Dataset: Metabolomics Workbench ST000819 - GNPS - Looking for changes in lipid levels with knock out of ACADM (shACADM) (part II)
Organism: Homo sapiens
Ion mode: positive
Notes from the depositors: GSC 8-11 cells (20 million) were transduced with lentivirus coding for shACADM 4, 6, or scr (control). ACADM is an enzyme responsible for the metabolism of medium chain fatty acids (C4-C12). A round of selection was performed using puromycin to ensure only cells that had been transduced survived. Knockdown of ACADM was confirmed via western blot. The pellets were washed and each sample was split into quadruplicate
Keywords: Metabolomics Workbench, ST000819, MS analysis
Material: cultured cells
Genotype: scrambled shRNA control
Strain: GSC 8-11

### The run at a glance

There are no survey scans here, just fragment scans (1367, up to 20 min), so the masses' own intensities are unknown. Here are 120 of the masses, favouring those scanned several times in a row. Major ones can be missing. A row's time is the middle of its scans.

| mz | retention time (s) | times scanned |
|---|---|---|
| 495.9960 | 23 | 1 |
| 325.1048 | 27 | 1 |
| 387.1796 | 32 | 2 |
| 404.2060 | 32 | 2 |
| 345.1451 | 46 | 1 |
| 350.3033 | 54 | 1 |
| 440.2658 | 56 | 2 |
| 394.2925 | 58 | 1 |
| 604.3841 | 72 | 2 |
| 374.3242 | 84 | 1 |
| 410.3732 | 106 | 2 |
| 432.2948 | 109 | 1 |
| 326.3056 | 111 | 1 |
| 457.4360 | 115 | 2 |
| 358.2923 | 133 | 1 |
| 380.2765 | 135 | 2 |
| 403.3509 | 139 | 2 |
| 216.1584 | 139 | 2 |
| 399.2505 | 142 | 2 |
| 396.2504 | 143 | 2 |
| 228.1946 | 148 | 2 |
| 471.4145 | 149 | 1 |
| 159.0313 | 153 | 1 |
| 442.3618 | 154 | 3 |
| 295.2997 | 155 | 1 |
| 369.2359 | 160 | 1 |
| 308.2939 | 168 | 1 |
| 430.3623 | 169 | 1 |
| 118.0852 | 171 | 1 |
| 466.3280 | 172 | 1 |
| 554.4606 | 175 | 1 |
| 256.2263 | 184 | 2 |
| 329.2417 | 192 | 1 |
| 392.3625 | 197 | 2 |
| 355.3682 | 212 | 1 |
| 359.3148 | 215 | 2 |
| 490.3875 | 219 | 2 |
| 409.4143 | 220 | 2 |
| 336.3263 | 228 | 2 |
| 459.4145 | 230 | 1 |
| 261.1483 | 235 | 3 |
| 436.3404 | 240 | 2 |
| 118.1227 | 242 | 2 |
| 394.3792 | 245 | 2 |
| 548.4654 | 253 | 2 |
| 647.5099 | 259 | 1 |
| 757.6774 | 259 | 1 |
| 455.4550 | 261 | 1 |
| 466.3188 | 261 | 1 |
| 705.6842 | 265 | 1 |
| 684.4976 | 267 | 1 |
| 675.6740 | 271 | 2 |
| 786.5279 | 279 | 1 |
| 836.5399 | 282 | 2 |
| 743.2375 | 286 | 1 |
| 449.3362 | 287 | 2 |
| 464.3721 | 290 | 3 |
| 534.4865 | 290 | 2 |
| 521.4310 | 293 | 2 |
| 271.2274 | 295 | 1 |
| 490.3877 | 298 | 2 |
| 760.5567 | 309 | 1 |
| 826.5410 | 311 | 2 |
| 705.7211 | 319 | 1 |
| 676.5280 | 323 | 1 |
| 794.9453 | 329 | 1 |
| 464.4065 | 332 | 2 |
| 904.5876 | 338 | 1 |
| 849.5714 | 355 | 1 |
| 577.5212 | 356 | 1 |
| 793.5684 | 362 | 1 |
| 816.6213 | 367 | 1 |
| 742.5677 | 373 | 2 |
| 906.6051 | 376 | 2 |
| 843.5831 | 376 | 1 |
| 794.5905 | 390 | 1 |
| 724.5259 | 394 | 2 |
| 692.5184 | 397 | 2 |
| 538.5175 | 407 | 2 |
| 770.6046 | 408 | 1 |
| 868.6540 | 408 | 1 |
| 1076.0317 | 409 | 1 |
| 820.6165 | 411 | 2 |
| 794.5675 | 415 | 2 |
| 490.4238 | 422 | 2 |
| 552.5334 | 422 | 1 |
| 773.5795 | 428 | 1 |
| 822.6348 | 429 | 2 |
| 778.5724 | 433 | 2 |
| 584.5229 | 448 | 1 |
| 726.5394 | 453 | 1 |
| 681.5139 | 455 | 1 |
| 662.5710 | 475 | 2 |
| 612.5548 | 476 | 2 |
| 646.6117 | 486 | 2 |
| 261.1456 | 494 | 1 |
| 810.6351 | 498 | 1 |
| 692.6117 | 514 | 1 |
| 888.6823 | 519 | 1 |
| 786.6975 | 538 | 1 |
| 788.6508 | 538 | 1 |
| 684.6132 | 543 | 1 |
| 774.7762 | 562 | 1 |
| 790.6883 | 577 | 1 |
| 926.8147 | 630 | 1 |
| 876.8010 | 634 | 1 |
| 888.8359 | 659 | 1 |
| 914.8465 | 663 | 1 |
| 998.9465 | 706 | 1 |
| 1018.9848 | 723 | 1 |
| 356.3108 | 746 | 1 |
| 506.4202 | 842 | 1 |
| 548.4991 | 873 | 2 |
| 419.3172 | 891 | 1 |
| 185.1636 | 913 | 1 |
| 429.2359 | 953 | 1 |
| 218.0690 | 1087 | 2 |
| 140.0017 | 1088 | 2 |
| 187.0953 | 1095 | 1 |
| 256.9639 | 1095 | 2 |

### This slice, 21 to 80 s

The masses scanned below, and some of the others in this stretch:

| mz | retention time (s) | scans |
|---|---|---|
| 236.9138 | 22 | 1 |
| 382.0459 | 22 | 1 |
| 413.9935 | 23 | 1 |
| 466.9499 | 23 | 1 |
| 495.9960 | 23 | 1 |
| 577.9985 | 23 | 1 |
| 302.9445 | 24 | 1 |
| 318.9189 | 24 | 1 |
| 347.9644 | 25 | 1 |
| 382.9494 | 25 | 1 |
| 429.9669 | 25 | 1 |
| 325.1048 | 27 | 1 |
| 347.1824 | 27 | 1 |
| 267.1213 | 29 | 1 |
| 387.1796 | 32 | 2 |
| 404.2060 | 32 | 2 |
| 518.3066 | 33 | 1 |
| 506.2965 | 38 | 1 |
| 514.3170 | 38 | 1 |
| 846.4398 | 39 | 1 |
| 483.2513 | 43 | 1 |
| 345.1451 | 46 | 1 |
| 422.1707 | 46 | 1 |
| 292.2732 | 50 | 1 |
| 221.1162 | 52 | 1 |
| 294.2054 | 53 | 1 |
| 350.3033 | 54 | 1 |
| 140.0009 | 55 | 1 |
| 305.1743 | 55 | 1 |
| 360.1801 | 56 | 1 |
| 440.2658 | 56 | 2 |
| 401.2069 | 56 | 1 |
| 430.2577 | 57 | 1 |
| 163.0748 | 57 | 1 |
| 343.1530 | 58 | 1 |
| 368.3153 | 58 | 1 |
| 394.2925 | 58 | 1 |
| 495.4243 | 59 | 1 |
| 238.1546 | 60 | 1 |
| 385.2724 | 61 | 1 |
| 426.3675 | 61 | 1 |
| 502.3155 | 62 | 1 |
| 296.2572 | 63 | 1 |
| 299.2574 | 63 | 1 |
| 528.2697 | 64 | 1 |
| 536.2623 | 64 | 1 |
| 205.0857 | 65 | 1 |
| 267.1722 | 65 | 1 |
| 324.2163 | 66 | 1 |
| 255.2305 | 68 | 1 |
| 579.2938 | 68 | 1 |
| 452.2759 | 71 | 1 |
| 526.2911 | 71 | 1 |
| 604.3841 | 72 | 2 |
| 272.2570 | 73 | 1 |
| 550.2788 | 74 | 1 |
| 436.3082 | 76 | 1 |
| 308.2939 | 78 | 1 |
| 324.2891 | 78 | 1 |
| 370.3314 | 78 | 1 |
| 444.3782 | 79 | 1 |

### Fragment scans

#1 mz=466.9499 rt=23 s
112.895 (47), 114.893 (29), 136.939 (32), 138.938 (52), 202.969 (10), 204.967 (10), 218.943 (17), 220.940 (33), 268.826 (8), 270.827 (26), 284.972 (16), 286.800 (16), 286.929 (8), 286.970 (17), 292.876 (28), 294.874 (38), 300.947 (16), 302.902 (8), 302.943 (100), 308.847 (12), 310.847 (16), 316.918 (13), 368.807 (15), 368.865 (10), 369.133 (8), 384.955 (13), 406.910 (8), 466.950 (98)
Reads as inorganic or metal-containing ion. Estimated probability 0.80.

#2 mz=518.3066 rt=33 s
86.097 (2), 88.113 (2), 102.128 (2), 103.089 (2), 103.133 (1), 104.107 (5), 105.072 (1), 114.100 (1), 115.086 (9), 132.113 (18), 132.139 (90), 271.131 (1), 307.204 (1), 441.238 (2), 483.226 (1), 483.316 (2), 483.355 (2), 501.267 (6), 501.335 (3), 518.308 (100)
Small ions: 132.139 C7H18NO+, 132.113 C5H14N3O+, 115.086 C5H11N2O+, 104.107 C5H14NO+. No formula scored well. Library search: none.

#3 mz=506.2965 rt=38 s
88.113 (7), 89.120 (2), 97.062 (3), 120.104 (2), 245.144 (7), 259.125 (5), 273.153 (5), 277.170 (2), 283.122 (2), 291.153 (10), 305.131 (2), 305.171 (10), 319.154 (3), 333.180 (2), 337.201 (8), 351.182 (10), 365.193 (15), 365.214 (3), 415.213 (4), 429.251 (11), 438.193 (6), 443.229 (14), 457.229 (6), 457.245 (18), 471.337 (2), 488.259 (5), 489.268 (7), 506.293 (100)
Small ions: 88.113 C5H14N+. No formula scored well. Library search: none.

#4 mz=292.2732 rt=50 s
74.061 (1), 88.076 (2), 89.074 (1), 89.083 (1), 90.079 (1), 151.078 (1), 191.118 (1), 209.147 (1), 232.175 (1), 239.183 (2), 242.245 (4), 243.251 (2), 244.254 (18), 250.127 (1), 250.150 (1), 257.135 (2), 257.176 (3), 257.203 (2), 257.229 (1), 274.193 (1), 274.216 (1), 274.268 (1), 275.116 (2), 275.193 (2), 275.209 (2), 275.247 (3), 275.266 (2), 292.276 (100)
Neutral losses: NH3 to 275.247. Small ions: 88.076 C4H10NO+. No formula scored well. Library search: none.

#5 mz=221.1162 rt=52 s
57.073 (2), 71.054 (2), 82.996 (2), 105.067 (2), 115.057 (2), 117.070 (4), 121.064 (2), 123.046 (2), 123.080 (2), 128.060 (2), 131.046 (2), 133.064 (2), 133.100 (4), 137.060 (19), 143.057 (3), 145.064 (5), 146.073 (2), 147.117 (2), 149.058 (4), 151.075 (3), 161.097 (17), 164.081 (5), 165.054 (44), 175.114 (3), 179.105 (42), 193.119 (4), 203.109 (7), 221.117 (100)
Ion formula C13H17O3+; adduct and structure open. Possibly formed in the source. Estimated probability 0.97.
Assigned peaks:
- 117.070 C9H9+
- 121.064 C8H9O+
- 123.080 C8H11O+
- 133.100 C10H13+
- 137.060 C8H9O2+
- 145.064 C10H9O+
- 147.117 C11H15+
- 151.075 C9H11O2+
- 161.097 C11H13O+
- 165.054 C9H9O3+
- 179.105 C11H15O2+
- 221.117 C13H17O3+ precursor

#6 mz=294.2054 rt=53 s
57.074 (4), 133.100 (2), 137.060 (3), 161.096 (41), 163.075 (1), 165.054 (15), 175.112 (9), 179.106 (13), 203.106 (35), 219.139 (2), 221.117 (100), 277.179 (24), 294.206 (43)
Ion formula C17H28NO3+; adduct and structure open. Estimated probability 1.00. Likely class: Benzene and substituted derivatives.
Assigned peaks:
- 161.096 C11H13O+
- 165.054 C9H9O3+
- 175.112 C12H15O+
- 179.106 C11H15O2+
- 221.117 C13H17O3+
- 277.179 C17H25O3+
- 294.206 C17H28NO3+ precursor

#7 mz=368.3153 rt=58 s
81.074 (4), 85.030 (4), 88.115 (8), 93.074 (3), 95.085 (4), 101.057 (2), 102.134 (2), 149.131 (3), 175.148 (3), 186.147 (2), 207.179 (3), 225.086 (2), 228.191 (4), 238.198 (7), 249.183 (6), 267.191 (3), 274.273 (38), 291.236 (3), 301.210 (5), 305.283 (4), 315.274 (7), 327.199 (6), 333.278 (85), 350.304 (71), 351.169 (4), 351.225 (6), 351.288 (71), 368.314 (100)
Ion formula C22H42NO3+; adduct and structure open. Estimated probability 0.99.
Assigned peaks:
- 95.085 C7H11+
- 274.273 C16H36NO2+
- 305.283 C21H37O+
- 333.278 C22H37O2+
- 350.304 C22H40NO2+
- 351.288 C22H39O3+
- 368.314 C22H42NO3+ precursor

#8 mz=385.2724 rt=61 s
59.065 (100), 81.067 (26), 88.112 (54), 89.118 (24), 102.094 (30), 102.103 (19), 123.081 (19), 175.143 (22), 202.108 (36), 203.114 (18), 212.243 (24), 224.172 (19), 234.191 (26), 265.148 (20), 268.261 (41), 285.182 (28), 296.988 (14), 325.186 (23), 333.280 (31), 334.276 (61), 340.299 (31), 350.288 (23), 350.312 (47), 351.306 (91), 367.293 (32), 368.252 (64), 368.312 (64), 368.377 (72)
Small ions: 123.081 C8H11O+, 102.103 C4H12N3+, 88.112 C5H14N+. No formula scored well. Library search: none.

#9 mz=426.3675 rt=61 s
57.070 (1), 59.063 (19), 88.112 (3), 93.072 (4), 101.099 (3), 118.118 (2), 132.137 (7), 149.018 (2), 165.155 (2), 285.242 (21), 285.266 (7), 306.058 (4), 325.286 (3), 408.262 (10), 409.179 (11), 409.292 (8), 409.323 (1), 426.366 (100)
Small ions: 132.137 C7H18NO+, 88.112 C5H14N+. No formula scored well. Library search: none.

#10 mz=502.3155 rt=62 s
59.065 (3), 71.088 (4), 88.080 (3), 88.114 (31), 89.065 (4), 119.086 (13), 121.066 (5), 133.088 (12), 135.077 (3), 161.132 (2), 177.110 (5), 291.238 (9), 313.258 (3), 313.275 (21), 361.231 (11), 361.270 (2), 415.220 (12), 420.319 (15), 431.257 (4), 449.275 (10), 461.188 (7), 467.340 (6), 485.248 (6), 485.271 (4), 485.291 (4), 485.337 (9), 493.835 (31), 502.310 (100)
Neutral losses: NH3 to 485.291. Small ions: 161.132 C12H17+, 119.086 C9H11+. No formula scored well. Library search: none.

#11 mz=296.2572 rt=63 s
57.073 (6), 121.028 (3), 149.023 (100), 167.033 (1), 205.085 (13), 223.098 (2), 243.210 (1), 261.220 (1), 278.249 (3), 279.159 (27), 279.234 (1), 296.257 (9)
Ion formula probably C18H34NO2+. Another ion of the same compound would help confirm this. Much of the strong signal is not assigned to this ion.

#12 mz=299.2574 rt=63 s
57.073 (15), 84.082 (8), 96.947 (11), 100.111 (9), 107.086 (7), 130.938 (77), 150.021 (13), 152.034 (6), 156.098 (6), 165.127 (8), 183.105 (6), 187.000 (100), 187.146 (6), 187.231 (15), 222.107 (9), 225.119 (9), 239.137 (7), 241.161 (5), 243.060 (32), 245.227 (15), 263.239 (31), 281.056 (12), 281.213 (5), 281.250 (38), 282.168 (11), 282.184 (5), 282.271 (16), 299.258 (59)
Ion formula C18H35O3+; adduct and structure open. This scan alone may not settle the call.

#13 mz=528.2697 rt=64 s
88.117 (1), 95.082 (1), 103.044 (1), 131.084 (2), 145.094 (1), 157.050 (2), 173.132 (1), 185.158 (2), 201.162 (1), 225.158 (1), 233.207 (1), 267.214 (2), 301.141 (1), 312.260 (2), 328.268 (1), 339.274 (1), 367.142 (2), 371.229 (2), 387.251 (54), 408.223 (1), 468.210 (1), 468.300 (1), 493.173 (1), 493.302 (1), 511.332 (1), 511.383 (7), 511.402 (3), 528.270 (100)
Ion formula probably C26H43NO8P+.

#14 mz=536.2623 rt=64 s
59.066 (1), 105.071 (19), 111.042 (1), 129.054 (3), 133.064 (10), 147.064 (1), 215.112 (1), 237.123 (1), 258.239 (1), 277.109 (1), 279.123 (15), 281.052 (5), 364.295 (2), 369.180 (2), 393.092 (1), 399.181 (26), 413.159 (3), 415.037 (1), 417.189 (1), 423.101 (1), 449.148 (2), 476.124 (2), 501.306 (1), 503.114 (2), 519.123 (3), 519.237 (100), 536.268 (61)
Neutral losses: NH3 to 519.237. Small ions: 105.071 C8H9+. Formula candidates: C23H42N3O9S+ 0.41. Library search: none.

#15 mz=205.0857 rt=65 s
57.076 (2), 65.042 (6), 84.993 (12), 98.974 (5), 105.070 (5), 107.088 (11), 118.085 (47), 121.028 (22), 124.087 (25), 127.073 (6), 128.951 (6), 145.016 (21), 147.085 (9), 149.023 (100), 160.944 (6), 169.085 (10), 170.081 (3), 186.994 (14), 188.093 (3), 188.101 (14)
Ion formula C12H13O3+; adduct and structure open. Estimated probability 0.92.
Chance of each structure for C12H14O4 [M+H-H2O]+:
- 0.14 Diethyl phthalate, CCOC(=O)c1ccccc1C(=O)OCC
- 0.04 Monobutyl phthalate, CCCCOC(=O)c1ccccc1C(=O)O
- 0.82 none of these
Assigned peaks:
- 84.993 C3HO3+
- 105.070 C8H9+
- 121.028 C7H5O2+
- 149.023 C8H5O3+

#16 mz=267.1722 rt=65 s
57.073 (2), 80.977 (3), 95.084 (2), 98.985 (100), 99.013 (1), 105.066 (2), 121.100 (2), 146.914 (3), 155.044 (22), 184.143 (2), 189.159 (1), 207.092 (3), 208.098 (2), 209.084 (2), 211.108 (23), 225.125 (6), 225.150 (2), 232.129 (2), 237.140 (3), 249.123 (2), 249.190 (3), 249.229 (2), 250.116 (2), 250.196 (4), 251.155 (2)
Formula candidates: C12H28O4P+ 0.15. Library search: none.

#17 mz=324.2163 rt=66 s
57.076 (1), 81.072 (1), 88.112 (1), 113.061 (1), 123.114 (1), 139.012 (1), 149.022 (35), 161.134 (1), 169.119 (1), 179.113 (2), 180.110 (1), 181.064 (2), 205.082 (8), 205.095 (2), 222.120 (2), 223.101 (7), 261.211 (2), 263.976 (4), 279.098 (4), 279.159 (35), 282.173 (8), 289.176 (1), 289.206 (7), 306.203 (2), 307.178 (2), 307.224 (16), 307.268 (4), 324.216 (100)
Ion formula probably C18H30NO4+. This scan alone may not settle the call.

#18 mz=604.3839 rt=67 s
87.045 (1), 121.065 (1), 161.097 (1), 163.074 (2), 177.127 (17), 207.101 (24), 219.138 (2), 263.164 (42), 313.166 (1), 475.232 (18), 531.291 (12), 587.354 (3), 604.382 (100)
[M+NH4]+ of C34H50O8, probably Cc1cc(CCC(=O)OCCOCCOCCOC(=O)CCc2cc(C)c(O)c(C(C)(C)C)c2)cc(C(C)(C)C)c1O. Estimated probability 0.81.
Chance of each structure for C34H50O8 [M+NH4]+:
- 0.81 Cc1cc(CCC(=O)OCCOCCOCCOC(=O)CCc2cc(C)c(O)c(C(C)(C)C)c2)cc(C(C)(C)C)c1O
- 0.05 Cc1cc(O)c(C(C)(C)C)cc1CCC(=O)OCCOCCOCCOC(=O)CCc1cc(C(C)(C)C)c(O)cc1C
- 0.14 none of these
Assigned peaks:
- 163.074 C10H11O2+
- 177.127 C12H17O+ from *Cc1cc(C)c(O)c(C(C)(C)C)c1
- 207.101 C12H15O3+
- 219.138 C14H19O2+ from *C(=O)CCc1cc(C)c(O)c(C(C)(C)C)c1
- 263.164 C16H23O3+ from *CCOC(=O)CCc1cc(C)c(O)c(C(C)(C)C)c1
- 475.232 C26H35O8+
- 587.354 C34H51O8+
- 604.382 C34H54NO8+ precursor

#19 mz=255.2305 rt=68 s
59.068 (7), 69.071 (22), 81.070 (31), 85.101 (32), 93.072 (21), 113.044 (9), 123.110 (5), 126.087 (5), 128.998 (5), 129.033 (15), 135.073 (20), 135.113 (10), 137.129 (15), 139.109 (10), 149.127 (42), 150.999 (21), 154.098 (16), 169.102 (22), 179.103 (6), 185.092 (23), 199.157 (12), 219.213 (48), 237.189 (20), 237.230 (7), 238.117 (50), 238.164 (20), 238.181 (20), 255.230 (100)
Ion formula C16H31O2+; adduct and structure open. This scan alone may not settle the call.

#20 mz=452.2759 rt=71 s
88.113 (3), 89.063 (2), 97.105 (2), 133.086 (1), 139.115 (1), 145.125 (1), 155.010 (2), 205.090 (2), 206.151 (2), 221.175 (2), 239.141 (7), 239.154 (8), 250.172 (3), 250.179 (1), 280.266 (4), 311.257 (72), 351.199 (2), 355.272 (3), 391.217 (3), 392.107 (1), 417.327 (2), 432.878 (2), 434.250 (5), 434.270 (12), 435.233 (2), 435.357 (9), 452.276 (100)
[M+H]+ of LPE 16:1, C21H42NO7P (rule-based lipid annotation).
Assigned peaks:
- 311.257 C19H35O3+
- 452.276 C21H43NO7P+ precursor

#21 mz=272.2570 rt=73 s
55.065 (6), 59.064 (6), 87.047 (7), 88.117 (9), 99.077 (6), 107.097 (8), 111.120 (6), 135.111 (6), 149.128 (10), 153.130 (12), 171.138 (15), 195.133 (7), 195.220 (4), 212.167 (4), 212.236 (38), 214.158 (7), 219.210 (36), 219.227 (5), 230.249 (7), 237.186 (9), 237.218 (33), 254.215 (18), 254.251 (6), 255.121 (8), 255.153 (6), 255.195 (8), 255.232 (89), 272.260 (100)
Ion formula C16H34NO2+; adduct and structure open. Estimated probability 0.97.
Chance of each structure for C16H30O2 [M+NH4]+:
- 0.05 5-hexadecanolide, CCCCCCCCCCCC1CCCC(=O)O1
- 0.05 5-Dodecyldihydro-2(3H)-furanone, CCCCCCCCCCCCC1CCC(=O)O1
- 0.90 none of these
Assigned peaks:
- 171.138 C10H19O2+
- 212.236 C14H30N+
- 219.210 C16H27+
- 255.232 C16H31O2+
- 272.260 C16H34NO2+ precursor

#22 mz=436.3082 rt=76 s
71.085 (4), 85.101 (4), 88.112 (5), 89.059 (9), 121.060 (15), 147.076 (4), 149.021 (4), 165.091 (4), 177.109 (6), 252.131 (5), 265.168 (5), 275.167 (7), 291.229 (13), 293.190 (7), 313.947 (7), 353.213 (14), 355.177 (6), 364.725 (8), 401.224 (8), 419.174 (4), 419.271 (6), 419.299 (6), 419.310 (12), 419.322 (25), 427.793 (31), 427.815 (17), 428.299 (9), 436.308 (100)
Small ions: 147.076 C5H11N2O3+, 89.059 C4H9O2+, 88.112 C5H14N+, 85.101 C6H13+, 71.085 C5H11+. No formula scored well. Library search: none.

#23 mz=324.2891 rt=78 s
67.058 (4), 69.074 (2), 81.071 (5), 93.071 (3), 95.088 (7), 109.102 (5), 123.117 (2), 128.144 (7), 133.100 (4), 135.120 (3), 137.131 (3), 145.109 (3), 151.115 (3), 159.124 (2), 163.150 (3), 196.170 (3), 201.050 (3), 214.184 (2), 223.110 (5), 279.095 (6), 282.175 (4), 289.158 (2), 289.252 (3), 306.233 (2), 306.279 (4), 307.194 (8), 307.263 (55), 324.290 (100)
Ion formula C20H38NO2+; adduct and structure open. Estimated probability 0.99.
Assigned peaks:
- 93.071 C7H9+
- 109.102 C8H13+
- 128.144 C8H18N+
- 133.100 C10H13+
- 289.252 C20H33O+
- 306.279 C20H36NO+
- 307.263 C20H35O2+
- 324.290 C20H38NO2+ precursor

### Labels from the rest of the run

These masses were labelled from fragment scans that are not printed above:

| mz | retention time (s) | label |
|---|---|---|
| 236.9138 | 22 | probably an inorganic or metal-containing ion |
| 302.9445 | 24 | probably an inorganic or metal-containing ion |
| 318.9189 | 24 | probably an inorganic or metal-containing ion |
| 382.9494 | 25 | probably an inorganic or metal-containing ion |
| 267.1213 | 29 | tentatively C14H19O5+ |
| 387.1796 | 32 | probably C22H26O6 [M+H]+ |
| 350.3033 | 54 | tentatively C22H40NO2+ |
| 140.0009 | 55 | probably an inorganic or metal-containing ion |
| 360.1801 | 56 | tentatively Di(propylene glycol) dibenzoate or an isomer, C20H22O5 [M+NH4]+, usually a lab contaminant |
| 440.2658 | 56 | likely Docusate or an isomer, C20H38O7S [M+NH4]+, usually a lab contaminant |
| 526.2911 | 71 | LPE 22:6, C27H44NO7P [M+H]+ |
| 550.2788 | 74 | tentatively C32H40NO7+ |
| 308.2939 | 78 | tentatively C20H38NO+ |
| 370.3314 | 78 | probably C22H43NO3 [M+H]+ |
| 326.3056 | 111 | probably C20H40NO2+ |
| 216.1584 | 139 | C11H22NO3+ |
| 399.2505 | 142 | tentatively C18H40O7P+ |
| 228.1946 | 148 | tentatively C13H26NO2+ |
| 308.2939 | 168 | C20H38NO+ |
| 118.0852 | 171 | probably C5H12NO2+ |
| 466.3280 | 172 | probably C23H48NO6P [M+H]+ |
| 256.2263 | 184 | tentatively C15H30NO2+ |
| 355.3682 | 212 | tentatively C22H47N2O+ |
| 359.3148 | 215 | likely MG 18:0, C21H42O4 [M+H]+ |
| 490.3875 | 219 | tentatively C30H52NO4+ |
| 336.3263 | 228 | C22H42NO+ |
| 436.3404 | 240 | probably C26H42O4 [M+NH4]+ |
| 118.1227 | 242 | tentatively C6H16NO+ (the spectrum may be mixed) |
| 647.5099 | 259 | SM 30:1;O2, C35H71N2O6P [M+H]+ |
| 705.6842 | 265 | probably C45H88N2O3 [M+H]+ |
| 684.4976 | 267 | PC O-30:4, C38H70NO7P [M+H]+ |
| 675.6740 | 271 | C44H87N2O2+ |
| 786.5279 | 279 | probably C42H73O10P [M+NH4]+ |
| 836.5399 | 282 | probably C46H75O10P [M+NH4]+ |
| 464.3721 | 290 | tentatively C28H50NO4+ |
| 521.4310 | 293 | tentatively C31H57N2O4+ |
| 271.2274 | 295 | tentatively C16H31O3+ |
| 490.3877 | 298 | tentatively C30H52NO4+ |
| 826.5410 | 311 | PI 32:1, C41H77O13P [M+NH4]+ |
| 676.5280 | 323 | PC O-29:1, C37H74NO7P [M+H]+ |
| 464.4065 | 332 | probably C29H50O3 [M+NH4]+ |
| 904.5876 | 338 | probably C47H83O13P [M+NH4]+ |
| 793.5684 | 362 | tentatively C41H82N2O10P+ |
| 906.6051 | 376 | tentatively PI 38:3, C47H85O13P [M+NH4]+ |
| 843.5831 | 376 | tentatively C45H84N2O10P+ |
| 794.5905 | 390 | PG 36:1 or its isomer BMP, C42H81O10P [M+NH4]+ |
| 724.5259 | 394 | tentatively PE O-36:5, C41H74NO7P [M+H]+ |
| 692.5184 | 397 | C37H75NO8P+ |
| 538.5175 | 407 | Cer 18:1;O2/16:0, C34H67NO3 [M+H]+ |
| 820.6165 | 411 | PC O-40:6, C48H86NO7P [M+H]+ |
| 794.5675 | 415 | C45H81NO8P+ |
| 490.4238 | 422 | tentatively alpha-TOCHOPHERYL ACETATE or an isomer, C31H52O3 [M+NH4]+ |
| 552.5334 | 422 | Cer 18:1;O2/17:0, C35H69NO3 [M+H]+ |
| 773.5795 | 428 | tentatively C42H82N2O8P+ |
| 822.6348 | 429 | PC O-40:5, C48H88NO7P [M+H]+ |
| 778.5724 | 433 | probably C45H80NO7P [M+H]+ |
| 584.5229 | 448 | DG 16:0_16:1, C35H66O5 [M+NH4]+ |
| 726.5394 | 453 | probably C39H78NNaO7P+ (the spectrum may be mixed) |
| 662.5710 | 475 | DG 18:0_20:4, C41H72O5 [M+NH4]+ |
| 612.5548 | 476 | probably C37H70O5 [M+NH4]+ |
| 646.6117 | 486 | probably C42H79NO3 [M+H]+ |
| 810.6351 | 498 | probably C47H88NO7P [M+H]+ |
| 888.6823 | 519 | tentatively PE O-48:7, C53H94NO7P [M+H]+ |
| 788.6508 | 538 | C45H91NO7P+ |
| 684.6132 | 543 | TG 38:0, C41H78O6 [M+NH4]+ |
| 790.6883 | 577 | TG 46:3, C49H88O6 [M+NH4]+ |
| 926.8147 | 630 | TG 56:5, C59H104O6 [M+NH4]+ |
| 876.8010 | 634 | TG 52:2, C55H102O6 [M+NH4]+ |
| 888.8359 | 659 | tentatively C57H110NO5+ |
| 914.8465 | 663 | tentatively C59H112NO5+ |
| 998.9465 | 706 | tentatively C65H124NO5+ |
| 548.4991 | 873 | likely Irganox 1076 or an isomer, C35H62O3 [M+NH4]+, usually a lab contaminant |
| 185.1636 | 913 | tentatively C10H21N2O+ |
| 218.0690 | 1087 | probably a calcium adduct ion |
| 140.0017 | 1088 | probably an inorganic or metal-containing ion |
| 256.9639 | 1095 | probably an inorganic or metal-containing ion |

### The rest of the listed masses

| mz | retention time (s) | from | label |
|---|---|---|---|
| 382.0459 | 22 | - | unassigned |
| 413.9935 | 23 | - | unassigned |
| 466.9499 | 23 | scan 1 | probably an inorganic or metal-containing ion |
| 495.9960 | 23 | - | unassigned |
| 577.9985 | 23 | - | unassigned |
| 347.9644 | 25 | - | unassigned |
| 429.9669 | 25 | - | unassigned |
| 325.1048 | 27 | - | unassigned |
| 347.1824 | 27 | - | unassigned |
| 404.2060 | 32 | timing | probably [M+NH4]+ of the molecule that gives 387.1796 (C22H26O6) |
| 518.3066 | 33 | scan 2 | unassigned |
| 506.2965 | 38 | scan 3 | unassigned |
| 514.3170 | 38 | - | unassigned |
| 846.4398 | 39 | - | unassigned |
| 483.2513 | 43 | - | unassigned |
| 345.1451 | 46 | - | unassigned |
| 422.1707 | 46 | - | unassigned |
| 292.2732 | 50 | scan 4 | unassigned |
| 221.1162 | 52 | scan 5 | probably C13H17O3+ |
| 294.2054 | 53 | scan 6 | C17H28NO3+ |
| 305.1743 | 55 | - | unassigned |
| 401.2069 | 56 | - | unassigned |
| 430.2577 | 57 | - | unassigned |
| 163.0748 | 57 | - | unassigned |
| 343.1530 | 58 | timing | probably [M+H]+ of the molecule that gives 360.1801 (tentatively Di(propylene glycol) dibenzoate or an isomer), usually a lab contaminant |
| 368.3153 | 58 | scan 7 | C22H42NO3+ |
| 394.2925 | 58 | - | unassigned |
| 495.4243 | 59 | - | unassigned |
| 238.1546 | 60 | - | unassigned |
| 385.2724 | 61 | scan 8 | unassigned |
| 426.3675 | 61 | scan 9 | unassigned |
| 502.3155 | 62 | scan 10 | unassigned |
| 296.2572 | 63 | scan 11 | tentatively C18H34NO2+ (the spectrum may be mixed) |
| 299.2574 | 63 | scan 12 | probably C18H35O3+ |
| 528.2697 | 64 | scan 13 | tentatively C26H43NO8P+ |
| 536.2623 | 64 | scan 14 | unassigned |
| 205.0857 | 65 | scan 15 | C12H13O3+ |
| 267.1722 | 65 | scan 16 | unassigned |
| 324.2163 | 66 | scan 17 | tentatively C18H30NO4+ |
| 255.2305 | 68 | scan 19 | probably C16H31O2+ |
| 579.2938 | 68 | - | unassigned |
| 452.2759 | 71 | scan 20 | LPE 16:1, C21H42NO7P [M+H]+ |
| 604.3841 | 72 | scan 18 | likely Cc1cc(CCC(=O)OCCOCCOCCOC(=O)CCc2cc(C)c(O)c(C(C)(C)C)c2)cc(C(C)(C)C)c1O, C34H50O8 [M+NH4]+, usually a lab contaminant |
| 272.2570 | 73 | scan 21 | C16H34NO2+ |
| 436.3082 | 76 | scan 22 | unassigned |
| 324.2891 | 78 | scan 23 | C20H38NO2+ |
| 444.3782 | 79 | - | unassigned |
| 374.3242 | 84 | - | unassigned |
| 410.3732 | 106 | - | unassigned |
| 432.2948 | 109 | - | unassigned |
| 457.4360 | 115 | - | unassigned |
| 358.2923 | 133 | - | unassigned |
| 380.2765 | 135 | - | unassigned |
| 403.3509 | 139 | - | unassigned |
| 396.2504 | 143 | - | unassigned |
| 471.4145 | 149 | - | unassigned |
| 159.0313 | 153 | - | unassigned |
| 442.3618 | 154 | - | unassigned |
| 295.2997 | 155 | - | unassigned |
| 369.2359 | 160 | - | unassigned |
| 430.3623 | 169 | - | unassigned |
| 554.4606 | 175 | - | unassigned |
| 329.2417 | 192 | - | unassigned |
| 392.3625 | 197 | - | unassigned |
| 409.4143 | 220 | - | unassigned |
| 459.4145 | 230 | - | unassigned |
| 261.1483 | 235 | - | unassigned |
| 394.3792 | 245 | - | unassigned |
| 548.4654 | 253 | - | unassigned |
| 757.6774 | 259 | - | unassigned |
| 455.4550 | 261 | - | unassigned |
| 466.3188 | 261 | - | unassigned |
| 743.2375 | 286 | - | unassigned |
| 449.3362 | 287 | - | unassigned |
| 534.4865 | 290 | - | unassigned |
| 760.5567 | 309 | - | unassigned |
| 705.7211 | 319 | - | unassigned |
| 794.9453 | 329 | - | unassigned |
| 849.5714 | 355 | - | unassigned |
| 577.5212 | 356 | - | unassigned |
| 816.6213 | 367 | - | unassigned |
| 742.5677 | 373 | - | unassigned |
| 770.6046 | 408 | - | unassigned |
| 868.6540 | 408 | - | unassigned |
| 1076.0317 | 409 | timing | probably [2M+H]+ of the molecule that gives 538.5175 (Cer 18:1;O2/16:0) |
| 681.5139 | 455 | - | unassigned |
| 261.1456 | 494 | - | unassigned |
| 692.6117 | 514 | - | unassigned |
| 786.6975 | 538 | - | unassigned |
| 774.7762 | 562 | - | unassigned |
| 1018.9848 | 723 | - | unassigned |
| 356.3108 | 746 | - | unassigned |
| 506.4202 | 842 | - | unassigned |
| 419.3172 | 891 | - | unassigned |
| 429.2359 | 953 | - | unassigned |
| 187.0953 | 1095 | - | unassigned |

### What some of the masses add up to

- At 32 s, 2 masses probably come from one molecule, C22H26O6: 387.1796 [M+H]+ and 404.2060 [M+NH4]+.
- At 56 s, 2 masses probably come from one molecule, tentatively Di(propylene glycol) dibenzoate or an isomer (C20H22O5), usually a lab contaminant: 360.1801 [M+NH4]+ and 343.1530 [M+H]+.
- At 407 s, 2 masses probably come from one molecule, Cer 18:1;O2/16:0 (C34H67NO3): 538.5175 [M+H]+ and 1076.0317 [2M+H]+.